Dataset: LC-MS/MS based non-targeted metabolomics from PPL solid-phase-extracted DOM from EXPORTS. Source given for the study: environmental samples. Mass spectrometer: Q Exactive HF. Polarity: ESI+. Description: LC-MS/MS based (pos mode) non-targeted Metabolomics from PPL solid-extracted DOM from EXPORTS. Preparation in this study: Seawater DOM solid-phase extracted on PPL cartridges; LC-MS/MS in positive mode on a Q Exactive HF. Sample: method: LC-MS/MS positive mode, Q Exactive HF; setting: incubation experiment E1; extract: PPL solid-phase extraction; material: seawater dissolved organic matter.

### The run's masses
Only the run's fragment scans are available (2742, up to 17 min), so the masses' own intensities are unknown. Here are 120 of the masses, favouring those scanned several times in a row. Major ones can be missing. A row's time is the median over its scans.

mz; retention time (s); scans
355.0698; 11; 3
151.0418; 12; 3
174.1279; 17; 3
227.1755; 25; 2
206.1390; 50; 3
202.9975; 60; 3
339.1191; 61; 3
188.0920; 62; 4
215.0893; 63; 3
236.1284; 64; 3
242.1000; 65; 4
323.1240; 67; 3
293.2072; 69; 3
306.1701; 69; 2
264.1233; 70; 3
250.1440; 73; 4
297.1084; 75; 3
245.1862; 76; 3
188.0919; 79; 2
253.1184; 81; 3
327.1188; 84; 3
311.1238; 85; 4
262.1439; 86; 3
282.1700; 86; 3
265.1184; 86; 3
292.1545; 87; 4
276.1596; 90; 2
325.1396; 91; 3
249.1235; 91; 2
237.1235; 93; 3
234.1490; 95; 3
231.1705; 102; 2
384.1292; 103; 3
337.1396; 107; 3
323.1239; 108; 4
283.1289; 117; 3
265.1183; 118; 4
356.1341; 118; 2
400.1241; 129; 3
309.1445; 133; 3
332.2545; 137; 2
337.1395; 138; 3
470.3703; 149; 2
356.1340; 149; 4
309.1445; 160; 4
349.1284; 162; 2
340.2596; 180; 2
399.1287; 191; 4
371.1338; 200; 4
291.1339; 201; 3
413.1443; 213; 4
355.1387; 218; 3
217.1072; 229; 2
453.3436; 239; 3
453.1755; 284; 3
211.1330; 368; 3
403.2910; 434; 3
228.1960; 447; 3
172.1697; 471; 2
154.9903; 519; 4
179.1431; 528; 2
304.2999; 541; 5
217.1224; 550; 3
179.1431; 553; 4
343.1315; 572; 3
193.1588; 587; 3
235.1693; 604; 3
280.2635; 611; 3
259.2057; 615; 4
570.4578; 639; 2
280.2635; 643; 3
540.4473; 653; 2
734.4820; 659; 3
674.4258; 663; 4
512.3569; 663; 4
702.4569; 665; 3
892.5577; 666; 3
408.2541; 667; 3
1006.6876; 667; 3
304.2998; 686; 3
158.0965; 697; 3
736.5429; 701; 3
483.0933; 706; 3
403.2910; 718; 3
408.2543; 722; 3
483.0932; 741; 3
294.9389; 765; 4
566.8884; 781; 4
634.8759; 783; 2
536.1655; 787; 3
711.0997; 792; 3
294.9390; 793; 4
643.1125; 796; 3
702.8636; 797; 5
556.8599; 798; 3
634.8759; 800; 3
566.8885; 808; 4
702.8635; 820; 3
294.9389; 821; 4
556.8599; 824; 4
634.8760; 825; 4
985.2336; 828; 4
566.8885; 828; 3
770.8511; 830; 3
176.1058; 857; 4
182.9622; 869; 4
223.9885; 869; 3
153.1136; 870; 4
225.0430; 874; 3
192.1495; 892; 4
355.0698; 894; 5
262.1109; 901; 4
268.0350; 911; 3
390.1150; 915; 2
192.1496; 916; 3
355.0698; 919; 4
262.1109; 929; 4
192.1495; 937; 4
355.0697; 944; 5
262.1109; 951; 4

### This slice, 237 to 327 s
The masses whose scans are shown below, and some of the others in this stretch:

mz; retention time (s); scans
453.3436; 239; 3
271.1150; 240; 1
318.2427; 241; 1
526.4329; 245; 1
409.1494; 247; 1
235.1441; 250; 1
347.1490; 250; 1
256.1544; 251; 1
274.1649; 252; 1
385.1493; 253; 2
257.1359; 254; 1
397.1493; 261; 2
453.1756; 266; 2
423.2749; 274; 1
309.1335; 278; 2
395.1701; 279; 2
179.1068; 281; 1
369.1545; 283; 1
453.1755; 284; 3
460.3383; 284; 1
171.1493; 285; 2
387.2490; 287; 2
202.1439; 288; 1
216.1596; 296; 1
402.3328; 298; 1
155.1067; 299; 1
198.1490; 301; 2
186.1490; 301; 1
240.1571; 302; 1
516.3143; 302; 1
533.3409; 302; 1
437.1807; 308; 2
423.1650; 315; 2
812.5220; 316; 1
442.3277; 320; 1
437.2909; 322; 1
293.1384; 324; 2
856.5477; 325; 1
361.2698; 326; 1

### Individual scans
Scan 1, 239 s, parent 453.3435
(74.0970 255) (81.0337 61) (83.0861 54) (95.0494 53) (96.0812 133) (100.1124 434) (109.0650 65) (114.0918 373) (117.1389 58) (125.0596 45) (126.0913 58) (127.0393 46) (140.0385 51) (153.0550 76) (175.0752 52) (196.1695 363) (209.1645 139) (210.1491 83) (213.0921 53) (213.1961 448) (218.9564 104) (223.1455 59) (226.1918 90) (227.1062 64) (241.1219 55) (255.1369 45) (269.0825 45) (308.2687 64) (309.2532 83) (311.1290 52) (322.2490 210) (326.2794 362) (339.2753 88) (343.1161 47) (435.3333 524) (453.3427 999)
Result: Likely formula C24H44N4O4 ([M+H]+, ion C24H45N4O4+). Confidence 0.95. Likely class: Lactams.
Fragment ions: 453.3427 precursor; 435.3333 C24H43N4O3+ (loss of H2O); 322.2490 C18H32N3O2+; 241.1219 C14H15N3O+•; 227.1062 C13H13N3O+•; 226.1918 C12H24N3O+; 223.1455 C12H19N2O2+; 213.1961 C12H25N2O+; 213.0921 C14H13O2+; 210.1491 C12H20NO2+; 209.1645 C12H21N2O+; 196.1695 C12H22NO+; 175.0752 C11H11O2+; 153.0550 C8H9O3+; 127.0393 C6H7O3+; 126.0913 C7H12NO+; 125.0596 C7H9O2+; 117.1389 C6H17N2+; 114.0918 C6H12NO+; 109.0650 C7H9O+; 100.1124 C6H14N+; 96.0812 C6H10N+; 95.0494 C6H7O+; 83.0861 C6H11+; 81.0337 C5H5O+; 74.0970 C4H12N+
Structure candidates for C24H44N4O4 [M+H]+, most likely first: O=C1CCCCCNC(=O)CCCCCNC(=O)CCCCC(=O)NCCCCCCN1 (in silico), p=9%; O=C1CCCCC(=O)NCCCCCCNC(=O)CCCCC(=O)NCCCCCCN1, p=8%; O=C1CCCCCNC(=O)CCCCCNC(=O)CCCCCNC(=O)CCCCCN1, p=6%; not listed, p=77%

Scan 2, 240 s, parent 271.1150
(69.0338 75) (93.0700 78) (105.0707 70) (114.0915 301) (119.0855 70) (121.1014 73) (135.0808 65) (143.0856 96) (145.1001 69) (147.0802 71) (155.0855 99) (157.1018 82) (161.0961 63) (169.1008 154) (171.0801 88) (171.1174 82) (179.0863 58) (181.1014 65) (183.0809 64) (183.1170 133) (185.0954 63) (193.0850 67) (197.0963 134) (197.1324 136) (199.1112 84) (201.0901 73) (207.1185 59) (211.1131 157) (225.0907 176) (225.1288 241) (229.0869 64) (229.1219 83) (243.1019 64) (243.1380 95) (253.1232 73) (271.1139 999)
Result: Small ions: 171.1174 C13H15+, 161.0961 C11H13O+, 157.1018 C12H13+, 143.0856 C11H11+, 135.0808 C9H11O+, 121.1014 C9H13+, 119.0855 C9H11+, 114.0915 C6H12NO+, 105.0707 C8H9+, 93.0700 C7H9+, 69.0338 C4H5O+.

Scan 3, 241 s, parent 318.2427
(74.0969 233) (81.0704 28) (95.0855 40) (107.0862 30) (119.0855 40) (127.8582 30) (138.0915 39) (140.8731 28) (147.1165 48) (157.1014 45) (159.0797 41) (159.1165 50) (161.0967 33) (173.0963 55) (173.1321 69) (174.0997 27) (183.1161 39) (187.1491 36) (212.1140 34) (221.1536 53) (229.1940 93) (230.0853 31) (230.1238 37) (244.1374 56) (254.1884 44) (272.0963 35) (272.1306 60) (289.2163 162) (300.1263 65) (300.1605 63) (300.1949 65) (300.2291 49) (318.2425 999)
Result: Ion formula C20H32NO2+; adduct and structure open. Confidence 0.99.
Fragment ions: 318.2425 precursor; 289.2163 C19H29O2+ (loss of CH3N); 221.1536 C14H21O2+ (loss of C6H11N); 187.1491 C14H19+; 173.1321 C13H17+; 173.0963 C12H13O+; 161.0967 C11H13O+; 159.1165 C12H15+; 157.1014 C12H13+; 147.1165 C11H15+; 138.0915 C8H12NO+; 119.0855 C9H11+; 107.0862 C8H11+; 95.0855 C7H11+; 81.0704 C6H9+; 74.0969 C4H12N+

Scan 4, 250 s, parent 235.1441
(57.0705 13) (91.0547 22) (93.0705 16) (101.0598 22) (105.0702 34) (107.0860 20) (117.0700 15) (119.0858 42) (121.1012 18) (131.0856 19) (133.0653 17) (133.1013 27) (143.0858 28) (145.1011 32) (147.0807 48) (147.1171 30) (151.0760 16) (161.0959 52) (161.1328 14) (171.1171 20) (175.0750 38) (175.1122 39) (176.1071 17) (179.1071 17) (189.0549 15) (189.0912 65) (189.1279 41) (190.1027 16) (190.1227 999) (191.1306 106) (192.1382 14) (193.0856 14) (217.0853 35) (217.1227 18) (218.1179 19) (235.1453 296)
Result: Likely formula C13H18N2O2 ([M+H]+, ion C13H19N2O2+). Confidence 0.88.
Fragment ions: 235.1453 precursor; 191.1306 C12H17NO+•; 190.1227 C12H16NO+ (loss of CH3NO); 189.0912 C12H13O2+ (loss of CH6N2); 161.0959 C11H13O+ (loss of C2H6N2O); 147.0807 C10H11O+ (loss of C3H8N2O); 119.0858 C9H11+

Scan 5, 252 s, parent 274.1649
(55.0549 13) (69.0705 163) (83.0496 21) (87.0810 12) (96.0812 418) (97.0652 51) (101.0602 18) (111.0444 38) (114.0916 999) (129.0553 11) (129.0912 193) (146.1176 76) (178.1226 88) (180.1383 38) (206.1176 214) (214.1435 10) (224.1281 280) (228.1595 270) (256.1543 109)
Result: Ion formula C13H24NO5+; adduct and structure open. Confidence 1.00. Likely class: Fatty Acyls.
Fragment ions: 256.1543 C13H22NO4+ (loss of H2O); 228.1595 C12H22NO3+ (loss of CH2O2); 224.1281 C12H18NO3+; 206.1176 C12H16NO2+; 178.1226 C11H16NO+; 146.1176 C7H16NO2+; 129.0912 C7H13O2+; 114.0916 C6H12NO+; 97.0652 C6H9O+; 96.0812 C6H10N+; 69.0705 C5H9+

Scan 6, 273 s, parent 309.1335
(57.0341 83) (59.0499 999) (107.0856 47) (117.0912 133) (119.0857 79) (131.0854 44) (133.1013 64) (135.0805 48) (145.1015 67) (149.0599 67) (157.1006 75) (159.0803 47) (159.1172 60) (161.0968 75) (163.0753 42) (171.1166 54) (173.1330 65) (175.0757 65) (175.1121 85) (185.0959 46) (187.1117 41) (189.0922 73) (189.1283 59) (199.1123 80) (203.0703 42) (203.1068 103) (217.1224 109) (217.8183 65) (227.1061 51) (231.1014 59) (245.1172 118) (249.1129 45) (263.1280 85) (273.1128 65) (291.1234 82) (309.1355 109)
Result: Likely formula C16H20O6 ([M+H]+, ion C16H21O6+). Confidence 0.94.
Fragment ions: 309.1355 precursor; 291.1234 C16H19O5+ (loss of H2O); 273.1128 C16H17O4+ (loss of 2 H2O); 263.1280 C15H19O4+ (loss of CH2O2); 249.1129 C14H17O4+ (loss of C2H4O2); 245.1172 C15H17O3+ (loss of CH2O2 + H2O); 231.1014 C14H15O3+ (loss of C2H6O3); 217.1224 C14H17O2+ (loss of C2H4O4); 203.1068 C13H15O2+; 203.0703 C12H11O3+; 199.1123 C14H15O+; 189.1283 C13H17O+; 189.0922 C12H13O2+; 187.1117 C13H15O+; 185.0959 C13H13O+; 175.1121 C12H15O+; 175.0757 C11H11O2+; 173.1330 C13H17+; 171.1166 C13H15+; 163.0753 C10H11O2+; 161.0968 C11H13O+; 159.1172 C12H15+; 159.0803 C11H11O+; 149.0599 C9H9O2+; 145.1015 C11H13+; 135.0805 C9H11O+; 133.1013 C10H13+; 131.0854 C10H11+; 119.0857 C9H11+; 117.0912 C6H13O2+; 107.0856 C8H11+; 59.0499 C3H7O+; 57.0341 C3H5O+

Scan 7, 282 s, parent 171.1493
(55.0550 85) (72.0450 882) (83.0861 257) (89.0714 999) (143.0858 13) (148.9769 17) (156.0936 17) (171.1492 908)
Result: Likely formula C9H18N2O ([M+H]+, ion C9H19N2O+). Confidence 0.91.
Fragment ions: 171.1492 precursor; 89.0714 C3H9N2O+ (loss of C6H10); 83.0861 C6H11+ (loss of C3H8N2O); 72.0450 C3H6NO+ (loss of C6H13N); 55.0550 C4H7+
Structure candidates for C9H18N2O [M+H]+, most likely first: 3-Cyclohexyl-1,1-dimethylurea, CN(C)C(=O)NC1CCCCC1, p=14%; not listed, p=86%

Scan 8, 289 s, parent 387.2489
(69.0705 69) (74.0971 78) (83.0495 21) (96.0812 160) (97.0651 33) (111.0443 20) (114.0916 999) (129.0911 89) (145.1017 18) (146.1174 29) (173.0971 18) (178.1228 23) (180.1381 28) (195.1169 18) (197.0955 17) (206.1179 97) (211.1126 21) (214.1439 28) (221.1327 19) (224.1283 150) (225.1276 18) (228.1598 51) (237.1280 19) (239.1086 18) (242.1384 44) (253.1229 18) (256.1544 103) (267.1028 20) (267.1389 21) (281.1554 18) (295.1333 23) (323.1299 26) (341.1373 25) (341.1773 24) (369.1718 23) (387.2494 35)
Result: Likely formula C19H34N2O6 ([M+H]+, ion C19H35N2O6+). Confidence 0.97.
Fragment ions: 387.2494 precursor; 256.1544 C13H22NO4+; 242.1384 C12H20NO4+; 228.1598 C12H22NO3+; 224.1283 C12H18NO3+; 206.1179 C12H16NO2+; 129.0911 C7H13O2+; 114.0916 C6H12NO+; 96.0812 C6H10N+; 74.0971 C4H12N+; 69.0705 C5H9+

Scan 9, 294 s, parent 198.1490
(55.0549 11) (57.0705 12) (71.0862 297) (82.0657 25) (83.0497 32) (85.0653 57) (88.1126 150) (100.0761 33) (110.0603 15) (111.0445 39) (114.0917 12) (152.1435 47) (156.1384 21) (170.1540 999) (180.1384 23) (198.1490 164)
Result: Ion formula C11H20NO2+; adduct and structure open. Confidence 1.00.
Fragment ions: 198.1490 precursor; 170.1540 C10H20NO+ (loss of CO); 152.1435 C10H18N+ (loss of CH2O2); 88.1126 C5H14N+; 85.0653 C5H9O+; 71.0862 C5H11+

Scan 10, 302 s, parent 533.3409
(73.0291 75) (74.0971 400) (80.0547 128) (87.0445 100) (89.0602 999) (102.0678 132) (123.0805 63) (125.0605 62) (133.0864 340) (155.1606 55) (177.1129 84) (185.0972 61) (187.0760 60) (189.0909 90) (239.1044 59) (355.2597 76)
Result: Small ions: 133.0864 C6H13O3+, 125.0605 C7H9O2+, 123.0805 C8H11O+, 89.0602 C4H9O2+, 87.0445 C4H7O2+, 74.0971 C4H12N+, 73.0291 C3H5O2+. Commonly read as 133.0864 (polyethylene glycol unit), 89.0602 (polyethylene glycol unit), though other structures fit.

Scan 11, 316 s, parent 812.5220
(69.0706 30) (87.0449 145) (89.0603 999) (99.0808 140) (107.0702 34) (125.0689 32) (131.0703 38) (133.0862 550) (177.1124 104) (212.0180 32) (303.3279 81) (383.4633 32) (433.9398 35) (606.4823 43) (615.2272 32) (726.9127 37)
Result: Likely formula C36H74O18 ([M+NH4]+, ion C36H78NO18+). Confidence 0.88. Likely class: Organooxygen compounds.
Fragment ions: 177.1124 C8H17O4+; 133.0862 C6H13O3+; 99.0808 C6H11O+; 89.0603 C4H9O2+; 87.0449 C4H7O2+

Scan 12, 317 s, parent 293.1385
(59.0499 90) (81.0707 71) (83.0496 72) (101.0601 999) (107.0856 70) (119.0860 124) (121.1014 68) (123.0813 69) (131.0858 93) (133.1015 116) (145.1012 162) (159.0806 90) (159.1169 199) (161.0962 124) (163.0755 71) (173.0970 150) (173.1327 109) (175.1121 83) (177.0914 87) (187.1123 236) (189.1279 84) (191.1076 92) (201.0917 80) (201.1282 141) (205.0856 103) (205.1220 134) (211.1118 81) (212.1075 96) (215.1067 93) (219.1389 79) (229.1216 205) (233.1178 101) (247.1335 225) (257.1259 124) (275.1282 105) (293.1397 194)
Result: Ion formula C16H21O5+; adduct and structure open. Confidence 0.99.
Fragment ions: 293.1397 precursor; 275.1282 C16H19O4+ (loss of H2O); 247.1335 C15H19O3+ (loss of CH2O2); 233.1178 C14H17O3+ (loss of C2H4O2); 219.1389 C14H19O2+ (loss of C2H2O3); 215.1067 C14H15O2+ (loss of C2H6O3); 211.1118 C15H15O+; 205.1220 C13H17O2+ (loss of C3H4O3); 205.0856 C12H13O3+ (loss of C4H8O2); 201.1282 C14H17O+ (loss of C2H4O4); 201.0917 C13H13O2+ (loss of C3H8O3); 191.1076 C12H15O2+; 189.1279 C13H17O+; 187.1123 C13H15O+; 177.0914 C11H13O2+; 175.1121 C12H15O+; 173.1327 C13H17+; 173.0970 C12H13O+; 163.0755 C10H11O2+; 161.0962 C11H13O+; 159.1169 C12H15+; 159.0806 C11H11O+; 145.1012 C11H13+; 133.1015 C10H13+; 131.0858 C10H11+; 123.0813 C8H11O+; 121.1014 C9H13+; 119.0860 C9H11+; 107.0856 C8H11+; 101.0601 C5H9O2+; 83.0496 C5H7O+; 81.0707 C6H9+; 59.0499 C3H7O+

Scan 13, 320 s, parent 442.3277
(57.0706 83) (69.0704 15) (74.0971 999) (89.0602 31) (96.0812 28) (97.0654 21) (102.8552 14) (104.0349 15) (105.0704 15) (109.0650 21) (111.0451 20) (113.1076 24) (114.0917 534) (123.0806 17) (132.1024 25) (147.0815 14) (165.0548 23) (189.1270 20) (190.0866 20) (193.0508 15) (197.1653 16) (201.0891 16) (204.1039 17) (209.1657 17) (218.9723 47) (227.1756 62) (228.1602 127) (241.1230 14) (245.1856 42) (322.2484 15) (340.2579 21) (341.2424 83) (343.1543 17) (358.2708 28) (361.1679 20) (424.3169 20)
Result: Tentative composition C23H44N3O5+. Confidence 0.63.
Fragment ions: 228.1602 C12H22NO3+; 227.1756 C12H23N2O2+; 114.0917 C6H12NO+; 74.0971 C4H12N+; 57.0706 C4H9+

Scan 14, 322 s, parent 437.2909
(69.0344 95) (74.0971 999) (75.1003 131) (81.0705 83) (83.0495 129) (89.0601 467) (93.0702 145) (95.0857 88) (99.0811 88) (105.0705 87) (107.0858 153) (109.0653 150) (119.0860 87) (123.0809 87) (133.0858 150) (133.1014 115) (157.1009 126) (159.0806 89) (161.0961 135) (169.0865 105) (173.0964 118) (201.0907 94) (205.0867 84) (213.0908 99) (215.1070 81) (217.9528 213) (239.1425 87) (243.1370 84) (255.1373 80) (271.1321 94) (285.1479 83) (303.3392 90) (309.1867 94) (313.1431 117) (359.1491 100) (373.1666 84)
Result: Small ions: 169.0865 C9H13O3+, 161.0961 C11H13O+, 159.0806 C11H11O+, 133.1014 C10H13+, 123.0809 C8H11O+, 119.0860 C9H11+, 109.0653 C7H9O+, 107.0858 C8H11+, 105.0705 C8H9+, 99.0811 C6H11O+, 95.0857 C7H11+, 93.0702 C7H9+, 89.0601 C4H9O2+, 83.0495 C5H7O+, 81.0705 C6H9+, 74.0971 C4H12N+. Commonly read as 89.0601 (polyethylene glycol unit), though other structures fit.

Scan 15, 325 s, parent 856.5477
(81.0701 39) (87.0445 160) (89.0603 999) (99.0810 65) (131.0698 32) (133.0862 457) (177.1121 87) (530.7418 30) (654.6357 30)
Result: Tentative composition C38H82NO19+. Confidence 0.66. Likely class: Organooxygen compounds.
Fragment ions: 177.1121 C8H17O4+; 133.0862 C6H13O3+; 99.0810 C6H11O+; 89.0603 C4H9O2+; 87.0445 C4H7O2+
Structure candidates for C38H78O19 [M+NH4]+, most likely first: CCC(CO)(COCCOCCOCCOCCOCCOCCOCCOCCO)COCCOCCOCCOCCOCCOCCOCCOCCO (in silico), p=8%; OCCOCCOCCOCCOCCOCCOCCOCCOCCCCOCCOCCOCCOCCOCCOCCOCCOCCOCCO, p=4%; not listed, p=88%

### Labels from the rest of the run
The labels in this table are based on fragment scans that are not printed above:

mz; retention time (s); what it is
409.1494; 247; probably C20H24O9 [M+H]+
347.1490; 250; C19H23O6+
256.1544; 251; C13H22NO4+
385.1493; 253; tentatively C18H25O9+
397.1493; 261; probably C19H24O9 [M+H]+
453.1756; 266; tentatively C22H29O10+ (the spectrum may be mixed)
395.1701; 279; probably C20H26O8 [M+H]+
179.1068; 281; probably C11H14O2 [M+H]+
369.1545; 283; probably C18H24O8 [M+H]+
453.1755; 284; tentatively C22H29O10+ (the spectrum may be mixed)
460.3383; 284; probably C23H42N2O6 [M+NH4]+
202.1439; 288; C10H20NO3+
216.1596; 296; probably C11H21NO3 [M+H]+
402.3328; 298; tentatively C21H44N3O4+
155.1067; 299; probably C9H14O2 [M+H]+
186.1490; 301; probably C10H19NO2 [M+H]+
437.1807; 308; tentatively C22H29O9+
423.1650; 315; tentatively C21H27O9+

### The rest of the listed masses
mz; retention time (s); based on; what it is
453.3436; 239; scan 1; probably C24H44N4O4 [M+H]+
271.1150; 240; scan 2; unknown
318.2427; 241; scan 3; C20H32NO2+
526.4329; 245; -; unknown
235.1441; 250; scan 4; probably C13H18N2O2 [M+H]+
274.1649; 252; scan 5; C13H24NO5+
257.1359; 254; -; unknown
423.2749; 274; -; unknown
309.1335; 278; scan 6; probably C16H20O6 [M+H]+
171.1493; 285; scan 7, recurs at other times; probably C9H18N2O [M+H]+ (perhaps background, or a peak's tail)
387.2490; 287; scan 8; probably C19H34N2O6 [M+H]+
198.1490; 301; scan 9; C11H20NO2+
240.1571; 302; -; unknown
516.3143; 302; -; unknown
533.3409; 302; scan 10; unknown
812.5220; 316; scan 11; probably C36H74O18 [M+NH4]+
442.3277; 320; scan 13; tentatively C23H44N3O5+
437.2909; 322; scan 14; unknown
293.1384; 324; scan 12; C16H21O5+
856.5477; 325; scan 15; tentatively C38H82NO19+
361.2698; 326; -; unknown